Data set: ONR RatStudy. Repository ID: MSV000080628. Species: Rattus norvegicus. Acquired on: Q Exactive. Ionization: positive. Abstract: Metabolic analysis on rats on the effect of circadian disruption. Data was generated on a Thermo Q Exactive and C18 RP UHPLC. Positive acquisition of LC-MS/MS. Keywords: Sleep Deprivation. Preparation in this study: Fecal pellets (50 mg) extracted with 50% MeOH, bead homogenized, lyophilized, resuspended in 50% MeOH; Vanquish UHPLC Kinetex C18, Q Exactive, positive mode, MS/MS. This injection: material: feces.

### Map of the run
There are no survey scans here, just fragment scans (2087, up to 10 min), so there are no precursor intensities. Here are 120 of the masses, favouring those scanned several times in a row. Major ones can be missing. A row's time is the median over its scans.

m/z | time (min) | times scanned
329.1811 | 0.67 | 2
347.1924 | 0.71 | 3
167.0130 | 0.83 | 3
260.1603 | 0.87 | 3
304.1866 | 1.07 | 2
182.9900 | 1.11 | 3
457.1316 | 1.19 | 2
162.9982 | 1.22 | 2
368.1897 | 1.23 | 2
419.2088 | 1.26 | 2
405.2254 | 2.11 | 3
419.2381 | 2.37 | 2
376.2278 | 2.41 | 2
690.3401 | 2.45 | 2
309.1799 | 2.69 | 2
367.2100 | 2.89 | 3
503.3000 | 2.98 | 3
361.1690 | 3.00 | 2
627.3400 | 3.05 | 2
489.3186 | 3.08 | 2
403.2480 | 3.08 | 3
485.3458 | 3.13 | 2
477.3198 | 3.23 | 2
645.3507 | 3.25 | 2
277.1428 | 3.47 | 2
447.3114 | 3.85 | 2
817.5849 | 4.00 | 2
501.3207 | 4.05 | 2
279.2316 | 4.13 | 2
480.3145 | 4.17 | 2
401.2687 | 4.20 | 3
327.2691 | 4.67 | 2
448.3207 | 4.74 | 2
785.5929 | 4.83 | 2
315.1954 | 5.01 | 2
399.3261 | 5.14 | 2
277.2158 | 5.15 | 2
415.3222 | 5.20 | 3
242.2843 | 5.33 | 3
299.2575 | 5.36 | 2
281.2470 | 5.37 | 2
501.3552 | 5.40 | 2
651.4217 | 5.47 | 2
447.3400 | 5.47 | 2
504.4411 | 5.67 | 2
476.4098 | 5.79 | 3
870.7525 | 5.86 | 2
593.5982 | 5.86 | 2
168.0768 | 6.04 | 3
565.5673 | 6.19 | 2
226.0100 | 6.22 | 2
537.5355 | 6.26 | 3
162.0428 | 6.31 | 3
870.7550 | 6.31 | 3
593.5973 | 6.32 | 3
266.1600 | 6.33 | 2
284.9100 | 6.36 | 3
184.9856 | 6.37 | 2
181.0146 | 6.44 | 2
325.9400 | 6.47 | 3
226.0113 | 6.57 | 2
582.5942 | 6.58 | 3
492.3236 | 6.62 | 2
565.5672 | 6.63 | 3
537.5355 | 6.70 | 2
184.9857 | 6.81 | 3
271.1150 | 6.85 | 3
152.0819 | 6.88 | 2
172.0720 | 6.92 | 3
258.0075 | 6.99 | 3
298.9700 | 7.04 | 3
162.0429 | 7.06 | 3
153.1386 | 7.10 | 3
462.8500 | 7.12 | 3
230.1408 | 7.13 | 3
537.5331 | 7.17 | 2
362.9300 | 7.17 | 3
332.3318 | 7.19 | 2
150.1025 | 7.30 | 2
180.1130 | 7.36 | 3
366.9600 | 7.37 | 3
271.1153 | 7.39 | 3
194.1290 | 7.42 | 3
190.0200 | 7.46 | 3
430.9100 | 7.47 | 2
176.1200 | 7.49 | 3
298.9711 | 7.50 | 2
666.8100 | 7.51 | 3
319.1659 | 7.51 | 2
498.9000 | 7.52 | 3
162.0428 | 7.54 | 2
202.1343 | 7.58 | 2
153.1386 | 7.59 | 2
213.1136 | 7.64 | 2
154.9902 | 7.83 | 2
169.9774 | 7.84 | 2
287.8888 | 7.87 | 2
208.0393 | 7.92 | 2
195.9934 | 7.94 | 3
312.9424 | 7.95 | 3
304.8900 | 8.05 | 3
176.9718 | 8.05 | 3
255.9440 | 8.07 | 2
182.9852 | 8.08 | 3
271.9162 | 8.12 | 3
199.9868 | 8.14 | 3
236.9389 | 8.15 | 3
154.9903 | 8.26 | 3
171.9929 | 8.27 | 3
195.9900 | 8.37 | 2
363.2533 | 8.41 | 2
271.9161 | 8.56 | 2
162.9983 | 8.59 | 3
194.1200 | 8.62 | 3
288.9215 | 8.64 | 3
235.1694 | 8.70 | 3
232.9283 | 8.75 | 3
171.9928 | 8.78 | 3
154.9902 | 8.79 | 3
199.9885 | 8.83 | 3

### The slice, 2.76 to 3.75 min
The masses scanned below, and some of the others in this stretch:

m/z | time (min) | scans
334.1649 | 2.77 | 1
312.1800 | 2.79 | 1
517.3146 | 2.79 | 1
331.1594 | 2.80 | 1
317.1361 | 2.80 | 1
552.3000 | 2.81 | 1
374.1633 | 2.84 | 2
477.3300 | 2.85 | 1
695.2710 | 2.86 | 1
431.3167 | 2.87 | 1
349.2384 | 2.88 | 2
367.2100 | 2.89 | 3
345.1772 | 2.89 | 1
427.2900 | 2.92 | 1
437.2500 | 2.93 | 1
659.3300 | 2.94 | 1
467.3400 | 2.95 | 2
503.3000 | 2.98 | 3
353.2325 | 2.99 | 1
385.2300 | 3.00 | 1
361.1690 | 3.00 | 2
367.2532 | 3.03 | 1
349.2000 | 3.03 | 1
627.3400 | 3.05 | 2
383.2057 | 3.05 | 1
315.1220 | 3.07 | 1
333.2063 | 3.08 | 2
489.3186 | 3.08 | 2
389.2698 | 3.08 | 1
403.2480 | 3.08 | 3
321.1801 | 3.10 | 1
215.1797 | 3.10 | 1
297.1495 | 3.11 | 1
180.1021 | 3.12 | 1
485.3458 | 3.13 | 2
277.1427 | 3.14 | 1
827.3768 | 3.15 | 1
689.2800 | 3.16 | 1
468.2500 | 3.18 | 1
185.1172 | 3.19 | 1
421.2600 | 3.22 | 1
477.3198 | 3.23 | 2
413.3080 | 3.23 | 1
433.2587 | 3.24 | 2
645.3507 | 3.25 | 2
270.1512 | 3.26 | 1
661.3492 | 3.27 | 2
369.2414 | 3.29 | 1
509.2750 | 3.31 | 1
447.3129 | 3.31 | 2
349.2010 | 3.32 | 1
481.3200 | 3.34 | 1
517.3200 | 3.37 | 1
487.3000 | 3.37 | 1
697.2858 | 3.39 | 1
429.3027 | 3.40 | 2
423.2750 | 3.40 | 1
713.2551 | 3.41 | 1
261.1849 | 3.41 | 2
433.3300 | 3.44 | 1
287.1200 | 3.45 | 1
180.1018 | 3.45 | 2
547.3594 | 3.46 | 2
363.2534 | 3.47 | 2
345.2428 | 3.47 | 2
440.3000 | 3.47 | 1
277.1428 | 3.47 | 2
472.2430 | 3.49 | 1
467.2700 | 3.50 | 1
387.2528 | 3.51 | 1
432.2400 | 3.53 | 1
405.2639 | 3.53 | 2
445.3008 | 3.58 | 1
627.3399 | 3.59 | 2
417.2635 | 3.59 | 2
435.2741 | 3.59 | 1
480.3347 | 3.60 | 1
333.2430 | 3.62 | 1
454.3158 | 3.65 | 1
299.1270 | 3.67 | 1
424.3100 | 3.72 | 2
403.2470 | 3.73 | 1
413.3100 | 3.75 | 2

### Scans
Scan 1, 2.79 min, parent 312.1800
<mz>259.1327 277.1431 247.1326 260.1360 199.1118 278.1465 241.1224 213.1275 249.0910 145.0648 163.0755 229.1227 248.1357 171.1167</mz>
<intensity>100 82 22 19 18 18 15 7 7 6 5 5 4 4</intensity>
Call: Best ion formula, uncertain: C16H26NO5+. Confidence 0.54.
Peaks:
  m/z 145.0648 C10H9O+
  m/z 163.0755 C10H11O2+ (loss of C6H15NO3)
  m/z 171.1167 C13H15+
  m/z 199.1118 C14H15O+
  m/z 213.1275 C15H17O+
  m/z 229.1227 C15H17O2+
  m/z 241.1224 C16H17O2+
  m/z 247.1326 C15H19O3+
  m/z 259.1327 C16H19O3+ (loss of 2 H2O + NH3)
  m/z 277.1431 C16H21O4+ (loss of H2O + NH3)

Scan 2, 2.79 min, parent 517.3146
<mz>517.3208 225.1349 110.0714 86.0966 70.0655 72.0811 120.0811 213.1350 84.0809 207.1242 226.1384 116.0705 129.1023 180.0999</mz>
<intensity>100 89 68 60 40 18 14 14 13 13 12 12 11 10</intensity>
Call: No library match. No formula scored well. Low-mass fragments fit 120.0811 C8H10N+, 116.0705 C5H10NO2+, 86.0966 C5H12N+, 84.0809 C5H10N+, 72.0811 C4H10N+, 70.0655 C4H8N+.

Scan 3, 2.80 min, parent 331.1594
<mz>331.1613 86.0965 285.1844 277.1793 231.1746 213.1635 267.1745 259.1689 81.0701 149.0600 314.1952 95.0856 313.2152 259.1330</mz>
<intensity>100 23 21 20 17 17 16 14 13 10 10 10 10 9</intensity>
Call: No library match. No formula scored well. Low-mass fragments fit 95.0856 C7H11+, 86.0965 C5H12N+, 81.0701 C6H9+.

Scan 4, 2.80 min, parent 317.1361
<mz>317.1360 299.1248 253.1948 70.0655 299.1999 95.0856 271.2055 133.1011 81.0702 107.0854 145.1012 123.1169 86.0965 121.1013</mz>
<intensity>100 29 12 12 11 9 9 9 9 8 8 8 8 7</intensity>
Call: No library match. No formula scored well. Neutral losses: H2O to 299.1248. Low-mass fragments fit 145.1012 C11H13+, 133.1011 C10H13+, 123.1169 C9H15+, 121.1013 C9H13+, 107.0854 C8H11+, 95.0856 C7H11+, 86.0965 C5H12N+, 81.0702 C6H9+, 70.0655 C4H8N+.

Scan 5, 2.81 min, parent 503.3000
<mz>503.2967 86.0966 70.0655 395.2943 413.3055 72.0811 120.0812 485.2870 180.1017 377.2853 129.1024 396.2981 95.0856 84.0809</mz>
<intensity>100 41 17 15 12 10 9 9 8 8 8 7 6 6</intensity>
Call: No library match. No formula scored well. Low-mass fragments fit 120.0812 C8H10N+, 95.0856 C7H11+, 86.0966 C5H12N+, 84.0809 C5H10N+, 72.0811 C4H10N+, 70.0655 C4H8N+.

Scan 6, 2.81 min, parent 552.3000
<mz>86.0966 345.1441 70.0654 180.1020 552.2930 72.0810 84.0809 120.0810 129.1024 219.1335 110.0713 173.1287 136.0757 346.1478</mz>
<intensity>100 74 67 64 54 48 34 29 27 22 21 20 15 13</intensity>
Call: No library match. No formula scored well. Low-mass fragments fit 120.0810 C8H10N+, 86.0966 C5H12N+, 84.0809 C5H10N+, 72.0810 C4H10N+, 70.0654 C4H8N+.

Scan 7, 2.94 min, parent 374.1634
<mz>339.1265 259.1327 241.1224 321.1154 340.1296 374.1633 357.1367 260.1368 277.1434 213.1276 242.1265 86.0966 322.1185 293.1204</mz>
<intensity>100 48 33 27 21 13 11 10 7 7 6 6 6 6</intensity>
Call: C17H28NO6S+; most likely C17H24O6S as [M+NH4]+. No structure assigned. Confidence 0.97.
Peaks:
  m/z 213.1276 C15H17O+
  m/z 241.1224 C16H17O2+
  m/z 259.1327 C16H19O3+
  m/z 277.1434 C16H21O4+
  m/z 293.1204 C16H21O3S+
  m/z 321.1154 C17H21O4S+ (loss of 2 H2O + NH3)
  m/z 339.1265 C17H23O5S+ (loss of H2O + NH3)
  m/z 357.1367 C17H25O6S+ (loss of NH3)
  m/z 374.1633 C17H28NO6S+ precursor

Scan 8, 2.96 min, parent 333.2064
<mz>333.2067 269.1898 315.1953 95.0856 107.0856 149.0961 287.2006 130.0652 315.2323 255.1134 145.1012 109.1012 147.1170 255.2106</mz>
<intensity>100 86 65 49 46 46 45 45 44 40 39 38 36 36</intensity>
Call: The ion is C20H29O4+. Confidence 1.00.
Peaks:
  m/z 95.0856 C7H11+
  m/z 107.0856 C8H11+
  m/z 109.1012 C8H13+
  m/z 145.1012 C11H13+ (loss of C9H16O4)
  m/z 147.1170 C11H15+ (loss of C9H14O4)
  m/z 149.0961 C10H13O+ (loss of C10H16O3)
  m/z 255.2106 C19H27+ (loss of CH2O4)
  m/z 269.1898 C19H25O+ (loss of CH2O2 + H2O)
  m/z 287.2006 C19H27O2+ (loss of CH2O2)
  m/z 315.1953 C20H27O3+ (loss of H2O)
  m/z 333.2067 C20H29O4+ precursor

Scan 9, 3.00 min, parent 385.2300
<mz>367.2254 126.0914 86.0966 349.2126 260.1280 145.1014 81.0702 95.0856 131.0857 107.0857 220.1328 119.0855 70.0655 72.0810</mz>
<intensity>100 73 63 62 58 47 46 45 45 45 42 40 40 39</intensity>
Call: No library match. No formula scored well. Low-mass fragments fit 145.1014 C11H13+, 131.0857 C10H11+, 119.0855 C9H11+, 107.0857 C8H11+, 95.0856 C7H11+, 86.0966 C5H12N+, 81.0702 C6H9+, 72.0810 C4H10N+, 70.0655 C4H8N+.

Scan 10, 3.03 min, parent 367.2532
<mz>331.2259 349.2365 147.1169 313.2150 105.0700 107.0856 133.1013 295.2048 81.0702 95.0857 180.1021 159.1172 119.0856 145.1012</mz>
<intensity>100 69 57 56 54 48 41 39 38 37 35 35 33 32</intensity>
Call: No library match. No formula scored well. Low-mass fragments fit 159.1172 C12H15+, 147.1169 C11H15+, 145.1012 C11H13+, 133.1013 C10H13+, 119.0856 C9H11+, 107.0856 C8H11+, 105.0700 C8H9+, 95.0857 C7H11+, 81.0702 C6H9+.

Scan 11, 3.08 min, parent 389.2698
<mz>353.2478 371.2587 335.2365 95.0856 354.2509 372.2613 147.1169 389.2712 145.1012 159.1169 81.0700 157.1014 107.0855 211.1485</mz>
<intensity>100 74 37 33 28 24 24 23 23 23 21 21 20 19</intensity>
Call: The ion is C24H37O4+. Confidence 1.00.
Peaks:
  m/z 81.0700 C6H9+
  m/z 95.0856 C7H11+
  m/z 107.0855 C8H11+
  m/z 145.1012 C11H13+
  m/z 147.1169 C11H15+
  m/z 157.1014 C12H13+
  m/z 159.1169 C12H15+
  m/z 211.1485 C16H19+ (loss of C8H18O4)
  m/z 335.2365 C24H31O+ (loss of 3 H2O)
  m/z 353.2478 C24H33O2+ (loss of 2 H2O)
  m/z 371.2587 C24H35O3+ (loss of H2O)
  m/z 389.2712 C24H37O4+ precursor

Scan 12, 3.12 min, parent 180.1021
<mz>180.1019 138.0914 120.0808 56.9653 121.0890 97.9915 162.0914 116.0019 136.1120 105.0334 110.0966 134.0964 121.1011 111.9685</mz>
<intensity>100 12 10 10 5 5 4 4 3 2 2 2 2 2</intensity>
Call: The ion is C10H14NO2+. Confidence 0.99.
Peaks:
  m/z 105.0334 C7H5O+ (loss of C3H9NO)
  m/z 110.0966 C7H12N+ (loss of C3H2O2)
  m/z 120.0808 C8H10N+ (loss of C2H4O2)
  m/z 121.0890 C8H11N+•
  m/z 121.1011 C9H13+ (loss of CHNO2)
  m/z 134.0964 C9H12N+ (loss of CH2O2)
  m/z 136.1120 C9H14N+ (loss of CO2)
  m/z 138.0914 C8H12NO+ (loss of C2H2O)
  m/z 162.0914 C10H12NO+ (loss of H2O)
  m/z 180.1019 C10H14NO2+ precursor

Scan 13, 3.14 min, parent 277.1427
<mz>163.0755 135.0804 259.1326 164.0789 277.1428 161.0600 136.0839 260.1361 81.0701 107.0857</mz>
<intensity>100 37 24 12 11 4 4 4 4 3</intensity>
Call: The ion is C16H21O4+. Confidence 0.99.
Peaks:
  m/z 135.0804 C9H11O+ (loss of C7H10O3)
  m/z 161.0600 C10H9O2+ (loss of C6H12O2)
  m/z 163.0755 C10H11O2+ (loss of C6H10O2)
  m/z 259.1326 C16H19O3+ (loss of H2O)
  m/z 277.1428 C16H21O4+ precursor

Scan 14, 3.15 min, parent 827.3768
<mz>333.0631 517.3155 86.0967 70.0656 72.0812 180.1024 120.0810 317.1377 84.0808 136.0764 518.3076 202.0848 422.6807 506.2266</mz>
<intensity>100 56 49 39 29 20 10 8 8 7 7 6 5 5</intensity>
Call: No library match. No formula scored well. Low-mass fragments fit 136.0764 C8H10NO+, 120.0810 C8H10N+, 86.0967 C5H12N+, 84.0808 C5H10N+, 72.0812 C4H10N+, 70.0656 C4H8N+.

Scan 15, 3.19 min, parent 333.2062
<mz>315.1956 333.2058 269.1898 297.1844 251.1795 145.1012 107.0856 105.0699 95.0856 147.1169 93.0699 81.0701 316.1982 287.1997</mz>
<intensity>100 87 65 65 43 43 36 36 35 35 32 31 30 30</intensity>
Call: The ion is C20H29O4+. Confidence 1.00.
Peaks:
  m/z 81.0701 C6H9+
  m/z 93.0699 C7H9+
  m/z 95.0856 C7H11+
  m/z 105.0699 C8H9+
  m/z 107.0856 C8H11+
  m/z 145.1012 C11H13+ (loss of C9H16O4)
  m/z 147.1169 C11H15+ (loss of C9H14O4)
  m/z 251.1795 C19H23+
  m/z 269.1898 C19H25O+ (loss of CH2O2 + H2O)
  m/z 287.1997 C19H27O2+ (loss of CH2O2)
  m/z 297.1844 C20H25O2+ (loss of 2 H2O)
  m/z 315.1956 C20H27O3+ (loss of H2O)
  m/z 333.2058 C20H29O4+ precursor

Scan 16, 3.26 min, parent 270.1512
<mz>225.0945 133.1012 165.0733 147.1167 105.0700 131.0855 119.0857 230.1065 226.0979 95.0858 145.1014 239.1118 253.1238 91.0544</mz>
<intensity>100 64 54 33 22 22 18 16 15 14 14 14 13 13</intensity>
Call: C14H24NO2S+; most likely C14H20O2S as [M+NH4]+. No structure assigned. Confidence 0.72.
Peaks:
  m/z 91.0544 C7H7+ (loss of C7H17NO2S)
  m/z 95.0858 C7H11+ (loss of C7H13NO2S)
  m/z 105.0700 C8H9+ (loss of C6H15NO2S)
  m/z 119.0857 C9H11+ (loss of C5H13NO2S)
  m/z 131.0855 C10H11+
  m/z 133.1012 C10H13+ (loss of C4H11NO2S)
  m/z 145.1014 C11H13+
  m/z 147.1167 C11H15+ (loss of C3H9NO2S)
  m/z 165.0733 C10H13S+ (loss of C4H11NO2)
  m/z 225.0945 C12H17O2S+ (loss of C2H7N)
  m/z 239.1118 C13H19O2S+ (loss of CH5N)

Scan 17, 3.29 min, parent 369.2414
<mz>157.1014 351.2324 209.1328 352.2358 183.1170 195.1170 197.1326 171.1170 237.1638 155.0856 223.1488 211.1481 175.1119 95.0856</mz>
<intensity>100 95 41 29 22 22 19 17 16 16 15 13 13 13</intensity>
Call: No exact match. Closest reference: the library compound, CC(C=CC(=O)O)C1CCC2C3C(O)CC4CC(O)CCC4(C)C3CCC12C ([M+H-H2O]+ 373.2737), shifted by -4.0313 (-H4). That gives C24H33O3+. The link is tentative.
Peaks:
  m/z 95.0856 C7H11+
  m/z 155.0856 C12H11+
  m/z 157.1014 C12H13+
  m/z 171.1170 C13H15+ (loss of C11H18O3)
  m/z 183.1170 C14H15+ (loss of C10H18O3)
  m/z 195.1170 C15H15+ (loss of C9H18O3)
  m/z 197.1326 C15H17+ (loss of C9H16O3)
  m/z 209.1328 C16H17+ (loss of C8H16O3)
  m/z 211.1481 C16H19+ (loss of C8H14O3)
  m/z 223.1488 C17H19+ (loss of C7H14O3)
  m/z 237.1638 C18H21+ (loss of C6H12O3)
  m/z 351.2324 C24H31O2+ (loss of H2O)

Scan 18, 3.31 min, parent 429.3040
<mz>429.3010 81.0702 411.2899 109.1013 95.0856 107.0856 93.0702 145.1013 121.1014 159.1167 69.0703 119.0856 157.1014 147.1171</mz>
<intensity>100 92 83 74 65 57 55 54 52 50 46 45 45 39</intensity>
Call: The ion is C27H41O4+. Confidence 1.00.
Peaks:
  m/z 69.0703 C5H9+
  m/z 81.0702 C6H9+
  m/z 93.0702 C7H9+
  m/z 95.0856 C7H11+
  m/z 107.0856 C8H11+
  m/z 109.1013 C8H13+
  m/z 119.0856 C9H11+
  m/z 121.1014 C9H13+
  m/z 145.1013 C11H13+
  m/z 147.1171 C11H15+
  m/z 157.1014 C12H13+
  m/z 159.1167 C12H15+
  m/z 411.2899 C27H39O3+ (loss of H2O)
  m/z 429.3010 C27H41O4+ precursor

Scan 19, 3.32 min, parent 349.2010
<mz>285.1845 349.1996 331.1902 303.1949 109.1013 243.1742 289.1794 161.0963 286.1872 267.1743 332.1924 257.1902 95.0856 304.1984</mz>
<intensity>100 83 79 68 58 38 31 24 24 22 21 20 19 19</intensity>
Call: C20H29O5+; most likely C20H28O5 as [M+H]+. No structure assigned. Confidence 0.92.
Ranked candidates for C20H28O5 [M+H]+:
  Gibberellin A53, C=C1CC23CC1(O)CCC2C1(C)CCCC(C)(C(=O)O)C1C3C(=O)O, p=0.08
  C=C1CC23CC1CCC2C1(CO)CCCC(C)(C(=O)O)C1C3C(=O)O, p=0.07
  C=C1CC2(C=O)CC1CCC2C1(C)CCCC(C)(C(=O)O)C1C(=O)O, p=0.03
  not listed, p=0.82
Peaks:
  m/z 95.0856 C7H11+
  m/z 109.1013 C8H13+
  m/z 161.0963 C11H13O+ (loss of C9H16O4)
  m/z 243.1742 C17H23O+ (loss of C3H6O4)
  m/z 257.1902 C18H25O+ (loss of C2H4O4)
  m/z 267.1743 C19H23O+
  m/z 285.1845 C19H25O2+ (loss of CH2O2 + H2O)
  m/z 289.1794 C18H25O3+ (loss of C2H4O2)
  m/z 303.1949 C19H27O3+ (loss of CH2O2)
  m/z 331.1902 C20H27O4+ (loss of H2O)
  m/z 349.1996 C20H29O5+ precursor

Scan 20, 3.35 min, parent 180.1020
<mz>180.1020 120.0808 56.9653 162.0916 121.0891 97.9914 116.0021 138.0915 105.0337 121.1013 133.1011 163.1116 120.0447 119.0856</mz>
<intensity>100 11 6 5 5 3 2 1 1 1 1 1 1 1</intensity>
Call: The ion is C10H14NO2+. Confidence 0.99.
Peaks:
  m/z 105.0337 C7H5O+ (loss of C3H9NO)
  m/z 119.0856 C9H11+ (loss of CH3NO2)
  m/z 120.0447 C7H6NO+ (loss of C3H8O)
  m/z 120.0808 C8H10N+ (loss of C2H4O2)
  m/z 121.0891 C8H11N+•
  m/z 121.1013 C9H13+ (loss of CHNO2)
  m/z 138.0915 C8H12NO+ (loss of C2H2O)
  m/z 162.0916 C10H12NO+ (loss of H2O)
  m/z 180.1020 C10H14NO2+ precursor

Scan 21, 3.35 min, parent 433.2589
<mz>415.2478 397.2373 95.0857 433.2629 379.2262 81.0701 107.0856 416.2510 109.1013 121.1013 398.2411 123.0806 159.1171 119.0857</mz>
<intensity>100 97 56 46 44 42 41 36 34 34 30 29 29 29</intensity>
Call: The ion is C25H37O6+. Confidence 1.00.
Ranked candidates for C25H36O6 [M+H]+:
  Erinacine E, CC(C)C1=C2C3CC=C4C(O)C5(O)COC6OC(C4C6(O)C5O)C3(C)CCC2(C)CC1, p=0.11
  not listed, p=0.89
Peaks:
  m/z 81.0701 C6H9+
  m/z 95.0857 C7H11+
  m/z 107.0856 C8H11+
  m/z 109.1013 C8H13+
  m/z 119.0857 C9H11+
  m/z 121.1013 C9H13+
  m/z 123.0806 C8H11O+
  m/z 159.1171 C12H15+
  m/z 379.2262 C25H31O3+ (loss of 3 H2O)
  m/z 397.2373 C25H33O4+ (loss of 2 H2O)
  m/z 415.2478 C25H35O5+ (loss of H2O)
  m/z 433.2629 C25H37O6+ precursor

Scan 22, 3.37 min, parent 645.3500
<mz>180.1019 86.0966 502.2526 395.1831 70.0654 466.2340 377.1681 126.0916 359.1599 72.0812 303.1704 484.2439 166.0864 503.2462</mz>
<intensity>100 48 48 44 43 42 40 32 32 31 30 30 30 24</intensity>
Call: The ion is C33H49N4O9+. This ion alone may not settle the call. Confidence 0.92.
Peaks:
  m/z 70.0654 C4H8N+
  m/z 72.0812 C4H10N+
  m/z 86.0966 C5H12N+
  m/z 126.0916 C7H12NO+
  m/z 166.0864 C9H12NO2+
  m/z 180.1019 C10H14NO2+
  m/z 303.1704 C17H23N2O3+
  m/z 359.1599 C19H23N2O5+
  m/z 377.1681 C14H25N4O8+
  m/z 466.2340 C26H32N3O5+ (loss of C7H17NO4)
  m/z 484.2439 C26H34N3O6+ (loss of C7H15NO3)
  m/z 502.2526 C26H36N3O7+ (loss of C7H13NO2)
  m/z 503.2462 C31H35O6+

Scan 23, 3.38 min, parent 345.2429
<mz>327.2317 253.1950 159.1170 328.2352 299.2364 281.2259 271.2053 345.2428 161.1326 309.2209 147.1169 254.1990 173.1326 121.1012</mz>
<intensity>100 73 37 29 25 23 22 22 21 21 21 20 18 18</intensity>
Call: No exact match. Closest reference: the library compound, CC1(C(=O)O)CCCC2(C)C1CCC13CC(CCC21)C1(CO)OC31 ([M+H-H2O]+ 317.2111), shifted by +28.0313 (+C2H4). Ion formula C22H33O3+. The formula is firmer than the structure.
Peaks:
  m/z 121.1012 C9H13+
  m/z 147.1169 C11H15+ (loss of C11H18O3)
  m/z 159.1170 C12H15+ (loss of C10H18O3)
  m/z 161.1326 C12H17+ (loss of C10H16O3)
  m/z 173.1326 C13H17+ (loss of C9H16O3)
  m/z 253.1950 C19H25+ (loss of C3H8O3)
  m/z 271.2053 C19H27O+ (loss of C3H6O2)
  m/z 281.2259 C21H29+ (loss of CH2O2 + H2O)
  m/z 299.2364 C21H31O+ (loss of CH2O2)
  m/z 309.2209 C22H29O+ (loss of 2 H2O)
  m/z 327.2317 C22H31O2+ (loss of H2O)
  m/z 345.2428 C22H33O3+ precursor

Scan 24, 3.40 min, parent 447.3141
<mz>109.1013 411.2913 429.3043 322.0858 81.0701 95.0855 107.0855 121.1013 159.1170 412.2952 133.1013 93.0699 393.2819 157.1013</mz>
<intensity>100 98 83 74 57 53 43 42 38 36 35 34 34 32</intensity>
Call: The ion is C27H43O5+. Confidence 1.00.
Peaks:
  m/z 81.0701 C6H9+
  m/z 93.0699 C7H9+
  m/z 95.0855 C7H11+
  m/z 107.0855 C8H11+
  m/z 109.1013 C8H13+
  m/z 121.1013 C9H13+
  m/z 133.1013 C10H13+
  m/z 157.1013 C12H13+
  m/z 159.1170 C12H15+
  m/z 393.2819 C27H37O2+ (loss of 3 H2O)
  m/z 411.2913 C27H39O3+ (loss of 2 H2O)

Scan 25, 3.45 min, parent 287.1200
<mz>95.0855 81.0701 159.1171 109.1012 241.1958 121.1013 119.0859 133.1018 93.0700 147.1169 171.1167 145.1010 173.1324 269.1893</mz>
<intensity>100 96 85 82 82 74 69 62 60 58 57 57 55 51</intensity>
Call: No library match. No formula scored well. Low-mass fragments fit 173.1324 C13H17+, 171.1167 C13H15+, 159.1171 C12H15+, 147.1169 C11H15+, 145.1010 C11H13+, 133.1018 C10H13+, 121.1013 C9H13+, 119.0859 C9H11+, 109.1012 C8H13+, 95.0855 C7H11+, 93.0700 C7H9+, 81.0701 C6H9+.

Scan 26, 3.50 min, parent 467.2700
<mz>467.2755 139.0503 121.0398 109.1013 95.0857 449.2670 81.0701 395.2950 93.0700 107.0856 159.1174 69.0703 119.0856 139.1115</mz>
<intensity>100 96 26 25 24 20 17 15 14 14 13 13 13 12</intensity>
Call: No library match. Candidate ion formulas, none certain: C31H35N2O2+, score 0.14. Low-mass fragments fit 159.1174 C12H15+, 119.0856 C9H11+, 109.1013 C8H13+, 107.0856 C8H11+, 95.0857 C7H11+, 93.0700 C7H9+, 81.0701 C6H9+, 69.0703 C5H9+.

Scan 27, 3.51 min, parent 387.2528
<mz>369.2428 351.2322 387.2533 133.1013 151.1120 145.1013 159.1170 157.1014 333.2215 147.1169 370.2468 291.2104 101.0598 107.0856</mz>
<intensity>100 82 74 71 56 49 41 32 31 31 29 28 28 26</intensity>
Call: The ion is C24H35O4+. Confidence 1.00. Likely class: Steroids and steroid derivatives.
Peaks:
  m/z 101.0598 C5H9O2+
  m/z 107.0856 C8H11+
  m/z 133.1013 C10H13+
  m/z 145.1013 C11H13+
  m/z 147.1169 C11H15+
  m/z 151.1120 C10H15O+
  m/z 157.1014 C12H13+
  m/z 159.1170 C12H15+
  m/z 291.2104 C22H27+
  m/z 333.2215 C24H29O+ (loss of 3 H2O)
  m/z 351.2322 C24H31O2+ (loss of 2 H2O)
  m/z 369.2428 C24H33O3+ (loss of H2O)
  m/z 387.2533 C24H35O4+ precursor

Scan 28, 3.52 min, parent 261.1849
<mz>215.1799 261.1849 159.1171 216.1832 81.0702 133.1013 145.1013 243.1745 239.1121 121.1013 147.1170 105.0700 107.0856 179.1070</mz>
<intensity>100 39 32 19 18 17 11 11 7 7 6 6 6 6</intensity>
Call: C17H25O2+; most likely C17H24O2 as [M+H]+. No structure assigned. Confidence 0.71.
Peaks:
  m/z 81.0702 C6H9+ (loss of C11H16O2)
  m/z 105.0700 C8H9+ (loss of C9H16O2)
  m/z 107.0856 C8H11+ (loss of C9H14O2)
  m/z 121.1013 C9H13+ (loss of C8H12O2)
  m/z 133.1013 C10H13+ (loss of C7H12O2)
  m/z 145.1013 C11H13+ (loss of C6H12O2)
  m/z 147.1170 C11H15+ (loss of C6H10O2)
  m/z 159.1171 C12H15+ (loss of C5H10O2)
  m/z 179.1070 C11H15O2+ (loss of C6H10)
  m/z 215.1799 C16H23+ (loss of CH2O2)
  m/z 243.1745 C17H23O+ (loss of H2O)
  m/z 261.1849 C17H25O2+ precursor

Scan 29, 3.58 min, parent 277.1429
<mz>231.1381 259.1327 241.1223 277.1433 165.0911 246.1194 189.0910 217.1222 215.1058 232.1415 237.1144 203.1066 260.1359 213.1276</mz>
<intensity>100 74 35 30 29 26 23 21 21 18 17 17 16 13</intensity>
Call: C16H21O4+; most likely C16H20O4 as [M+H]+. No structure assigned. Confidence 0.84.
Ranked candidates:
  CC1=C(C)C(=O)C(CCC2(C)CCC(=O)O2)=C(C)C1=O as [M+H]+, p=0.21
  CC(=CCC1=C(C)C(=O)C(C)=C(C)C1=O)CCC(=O)O as [M+H]+, p=0.16
  Tocopheronic acid, CC1=C(C)C(=O)C(CCC(C)(O)CCC(=O)O)=C(C)C1=O as [M+H-H2O]+, p=0.07
  not listed, p=0.56
Peaks:
  m/z 165.0911 C10H13O2+ (loss of C6H8O2)
  m/z 189.0910 C12H13O2+ (loss of C4H8O2)
  m/z 203.1066 C13H15O2+ (loss of C3H6O2)
  m/z 213.1276 C15H17O+ (loss of CH2O2 + H2O)
  m/z 215.1058 C14H15O2+ (loss of C2H6O2)
  m/z 217.1222 C14H17O2+ (loss of C2H4O2)
  m/z 231.1381 C15H19O2+ (loss of CH2O2)
  m/z 241.1223 C16H17O2+ (loss of 2 H2O)
  m/z 259.1327 C16H19O3+ (loss of H2O)
  m/z 277.1433 C16H21O4+ precursor

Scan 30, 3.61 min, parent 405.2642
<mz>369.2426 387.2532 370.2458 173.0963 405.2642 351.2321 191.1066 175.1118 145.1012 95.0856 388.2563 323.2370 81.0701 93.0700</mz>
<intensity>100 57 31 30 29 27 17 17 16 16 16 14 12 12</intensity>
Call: C24H37O5+; most likely C24H36O5 as [M+H]+. No structure assigned. Confidence 0.91.
Ranked candidates for C24H36O5 [M+H]+:
  2beta,3beta-Dihydroxy-6-oxo-5alpha-chol-7-en-24-oic acid, CC(CCC(=O)O)C1CCC2C3=CC(=O)C4CC(O)C(O)CC4(C)C3CCC21C, p=0.32
  6,7-diketolithocholic acid, CC(CCC(=O)O)C1CCC2C3C(=O)C(=O)C4CC(O)CCC4(C)C3CCC12C, p=0.07
  not listed, p=0.61
Peaks:
  m/z 81.0701 C6H9+
  m/z 93.0700 C7H9+
  m/z 95.0856 C7H11+
  m/z 145.1012 C11H13+
  m/z 173.0963 C12H13O+
  m/z 175.1118 C12H15O+
  m/z 191.1066 C12H15O2+
  m/z 323.2370 C23H31O+
  m/z 351.2321 C24H31O2+ (loss of 3 H2O)
  m/z 369.2426 C24H33O3+ (loss of 2 H2O)
  m/z 387.2532 C24H35O4+ (loss of H2O)
  m/z 405.2642 C24H37O5+ precursor

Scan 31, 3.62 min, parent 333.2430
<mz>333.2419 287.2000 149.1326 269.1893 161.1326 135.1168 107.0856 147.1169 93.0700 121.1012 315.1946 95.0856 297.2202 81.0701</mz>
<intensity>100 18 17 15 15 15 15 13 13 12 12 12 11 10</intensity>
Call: C21H33O3+; most likely C21H32O3 as [M+H]+. No structure assigned. Confidence 0.85.
Peaks:
  m/z 81.0701 C6H9+
  m/z 93.0700 C7H9+
  m/z 95.0856 C7H11+
  m/z 107.0856 C8H11+
  m/z 121.1012 C9H13+
  m/z 135.1168 C10H15+ (loss of C11H18O3)
  m/z 147.1169 C11H15+ (loss of C10H18O3)
  m/z 149.1326 C11H17+ (loss of C10H16O3)
  m/z 161.1326 C12H17+ (loss of C9H16O3)
  m/z 269.1893 C19H25O+
  m/z 287.2000 C19H27O2+ (loss of C2H6O)
  m/z 297.2202 C21H29O+ (loss of 2 H2O)
  m/z 333.2419 C21H33O3+ precursor

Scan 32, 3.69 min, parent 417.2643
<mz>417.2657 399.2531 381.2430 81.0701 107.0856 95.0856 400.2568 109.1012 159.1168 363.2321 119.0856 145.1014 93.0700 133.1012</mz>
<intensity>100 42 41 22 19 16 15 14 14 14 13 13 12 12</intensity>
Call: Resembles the [M+H-H2O]+ spectrum of Gitoxigenin (CC12CCC(O)CC1CCC1C2CCC2(C)C(C3=CC(=O)OC3)C(O)CC12O, m/z 373.2373); the precursor differs by +C2H4O. That gives C25H37O5+. Treat the relationship as a lead only.
Peaks:
  m/z 81.0701 C6H9+
  m/z 93.0700 C7H9+
  m/z 95.0856 C7H11+
  m/z 107.0856 C8H11+
  m/z 109.1012 C8H13+
  m/z 119.0856 C9H11+
  m/z 133.1012 C10H13+
  m/z 145.1014 C11H13+
  m/z 159.1168 C12H15+
  m/z 363.2321 C25H31O2+ (loss of 3 H2O)
  m/z 381.2430 C25H33O3+ (loss of 2 H2O)
  m/z 399.2531 C25H35O4+ (loss of H2O)
  m/z 417.2657 C25H37O5+ precursor

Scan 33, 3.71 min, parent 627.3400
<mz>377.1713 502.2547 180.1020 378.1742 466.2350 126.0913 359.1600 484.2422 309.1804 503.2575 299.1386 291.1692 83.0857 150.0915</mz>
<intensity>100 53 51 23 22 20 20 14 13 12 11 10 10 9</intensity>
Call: C33H47N4O8+; most likely C33H46N4O8 as [M+H]+. No structure assigned. Confidence 0.97. Likely class: Tetrapyrroles and derivatives.
Peaks:
  m/z 83.0857 C6H11+
  m/z 126.0913 C7H12NO+
  m/z 150.0915 C9H12NO+
  m/z 180.1020 C10H14NO2+
  m/z 291.1692 C16H23N2O3+
  m/z 299.1386 C17H19N2O3+
  m/z 309.1804 C16H25N2O4+
  m/z 359.1600 C19H23N2O5+
  m/z 377.1713 C19H25N2O6+
  m/z 484.2422 C26H34N3O6+ (loss of C7H13NO2)
  m/z 502.2547 C26H36N3O7+ (loss of C7H11NO)

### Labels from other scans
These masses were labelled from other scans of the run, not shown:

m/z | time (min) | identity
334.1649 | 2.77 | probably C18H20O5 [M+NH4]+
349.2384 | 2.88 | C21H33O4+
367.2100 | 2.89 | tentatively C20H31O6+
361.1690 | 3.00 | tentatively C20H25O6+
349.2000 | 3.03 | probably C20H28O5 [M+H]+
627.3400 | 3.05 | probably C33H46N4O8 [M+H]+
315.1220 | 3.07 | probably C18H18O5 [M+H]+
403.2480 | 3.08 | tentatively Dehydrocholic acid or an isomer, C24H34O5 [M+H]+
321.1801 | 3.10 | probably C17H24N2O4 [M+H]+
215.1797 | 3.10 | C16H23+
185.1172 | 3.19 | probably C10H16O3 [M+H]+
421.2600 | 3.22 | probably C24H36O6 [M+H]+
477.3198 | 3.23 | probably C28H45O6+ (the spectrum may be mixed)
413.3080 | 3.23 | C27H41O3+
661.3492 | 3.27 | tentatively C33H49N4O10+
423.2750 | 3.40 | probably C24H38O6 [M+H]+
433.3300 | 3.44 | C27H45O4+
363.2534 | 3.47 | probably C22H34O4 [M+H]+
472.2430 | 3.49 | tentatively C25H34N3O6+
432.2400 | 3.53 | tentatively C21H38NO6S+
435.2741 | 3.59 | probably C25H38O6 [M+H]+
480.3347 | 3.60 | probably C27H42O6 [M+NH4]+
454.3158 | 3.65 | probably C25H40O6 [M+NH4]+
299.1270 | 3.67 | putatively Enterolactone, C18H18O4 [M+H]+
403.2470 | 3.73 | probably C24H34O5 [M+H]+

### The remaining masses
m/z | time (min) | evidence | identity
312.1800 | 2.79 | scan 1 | tentatively C16H26NO5+
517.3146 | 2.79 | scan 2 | unlabelled
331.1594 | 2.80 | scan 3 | unlabelled
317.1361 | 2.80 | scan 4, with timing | probably [M+H]+ of the molecule that gives 334.1649 (C18H20O5)
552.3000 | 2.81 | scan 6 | unlabelled
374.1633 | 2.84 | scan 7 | probably C17H24O6S [M+NH4]+
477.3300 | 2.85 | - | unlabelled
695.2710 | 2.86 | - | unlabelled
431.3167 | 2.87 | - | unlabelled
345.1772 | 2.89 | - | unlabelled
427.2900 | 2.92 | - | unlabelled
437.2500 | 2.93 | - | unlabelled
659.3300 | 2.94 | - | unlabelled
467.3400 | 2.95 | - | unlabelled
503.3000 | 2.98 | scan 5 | unlabelled
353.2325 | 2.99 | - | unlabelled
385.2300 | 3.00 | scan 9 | unlabelled
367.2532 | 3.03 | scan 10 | unlabelled
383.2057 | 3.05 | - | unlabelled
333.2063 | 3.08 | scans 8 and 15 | C20H29O4+
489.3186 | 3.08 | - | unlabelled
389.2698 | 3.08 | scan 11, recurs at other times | C24H37O4+ (perhaps background, or a peak's tail)
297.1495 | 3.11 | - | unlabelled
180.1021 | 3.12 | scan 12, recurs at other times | C10H14NO2+ (perhaps background, or a peak's tail)
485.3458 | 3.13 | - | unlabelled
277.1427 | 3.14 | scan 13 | C16H21O4+
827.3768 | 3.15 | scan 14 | unlabelled
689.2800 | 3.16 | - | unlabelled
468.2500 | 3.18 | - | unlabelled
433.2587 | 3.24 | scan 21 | C25H37O6+
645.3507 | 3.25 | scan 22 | probably C33H49N4O9+
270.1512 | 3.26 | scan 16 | probably C14H20O2S [M+NH4]+
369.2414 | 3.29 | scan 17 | C24H33O3+
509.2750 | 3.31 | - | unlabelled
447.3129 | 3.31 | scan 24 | C27H43O5+
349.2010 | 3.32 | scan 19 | probably C20H28O5 [M+H]+
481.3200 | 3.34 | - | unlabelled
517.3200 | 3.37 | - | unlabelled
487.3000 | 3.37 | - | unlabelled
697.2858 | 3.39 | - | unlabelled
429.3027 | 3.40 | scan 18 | C27H41O4+
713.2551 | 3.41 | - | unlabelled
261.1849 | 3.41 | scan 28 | probably C17H24O2 [M+H]+
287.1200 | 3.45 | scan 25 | unlabelled
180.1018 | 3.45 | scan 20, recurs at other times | C10H14NO2+ (perhaps background, or a peak's tail)
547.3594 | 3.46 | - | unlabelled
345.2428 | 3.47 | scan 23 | C22H33O3+
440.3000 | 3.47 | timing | probably [M+NH4]+ of the molecule that gives 423.2750 (C24H38O6)
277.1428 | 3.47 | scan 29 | probably C16H20O4 [M+H]+
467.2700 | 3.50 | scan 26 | unlabelled
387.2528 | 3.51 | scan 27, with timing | probably [M+H-H2O]+ of the molecule that gives 405.2639 (C24H36O5)
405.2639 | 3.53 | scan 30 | probably C24H36O5 [M+H]+
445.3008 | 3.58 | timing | probably [M+H-H2O]+ of the molecule that gives 480.3347 (C27H42O6)
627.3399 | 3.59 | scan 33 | probably C33H46N4O8 [M+H]+
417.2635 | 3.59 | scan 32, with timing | probably [M+H-H2O]+ of the molecule that gives 435.2741 (C25H38O6)
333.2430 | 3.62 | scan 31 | probably C21H32O3 [M+H]+
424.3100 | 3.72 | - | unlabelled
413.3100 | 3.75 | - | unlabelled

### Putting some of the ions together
- At 2.77 min, 2 masses probably come from one molecule, C18H20O5: 334.1649 [M+NH4]+ and 317.1361 [M+H]+.
- At 3.40 min, 2 masses probably come from one molecule, C24H38O6: 423.2750 [M+H]+ and 440.3000 [M+NH4]+.
- At 3.53 min, 2 masses probably come from one molecule, C24H36O5: 405.2639 [M+H]+ and 387.2528 [M+H-H2O]+.
- At 3.59 min, 2 masses probably come from one molecule, C25H38O6: 435.2741 [M+H]+ and 417.2635 [M+H-H2O]+.
- At 3.60 min, 2 masses probably come from one molecule, C27H42O6: 480.3347 [M+NH4]+ and 445.3008 [M+H-H2O]+.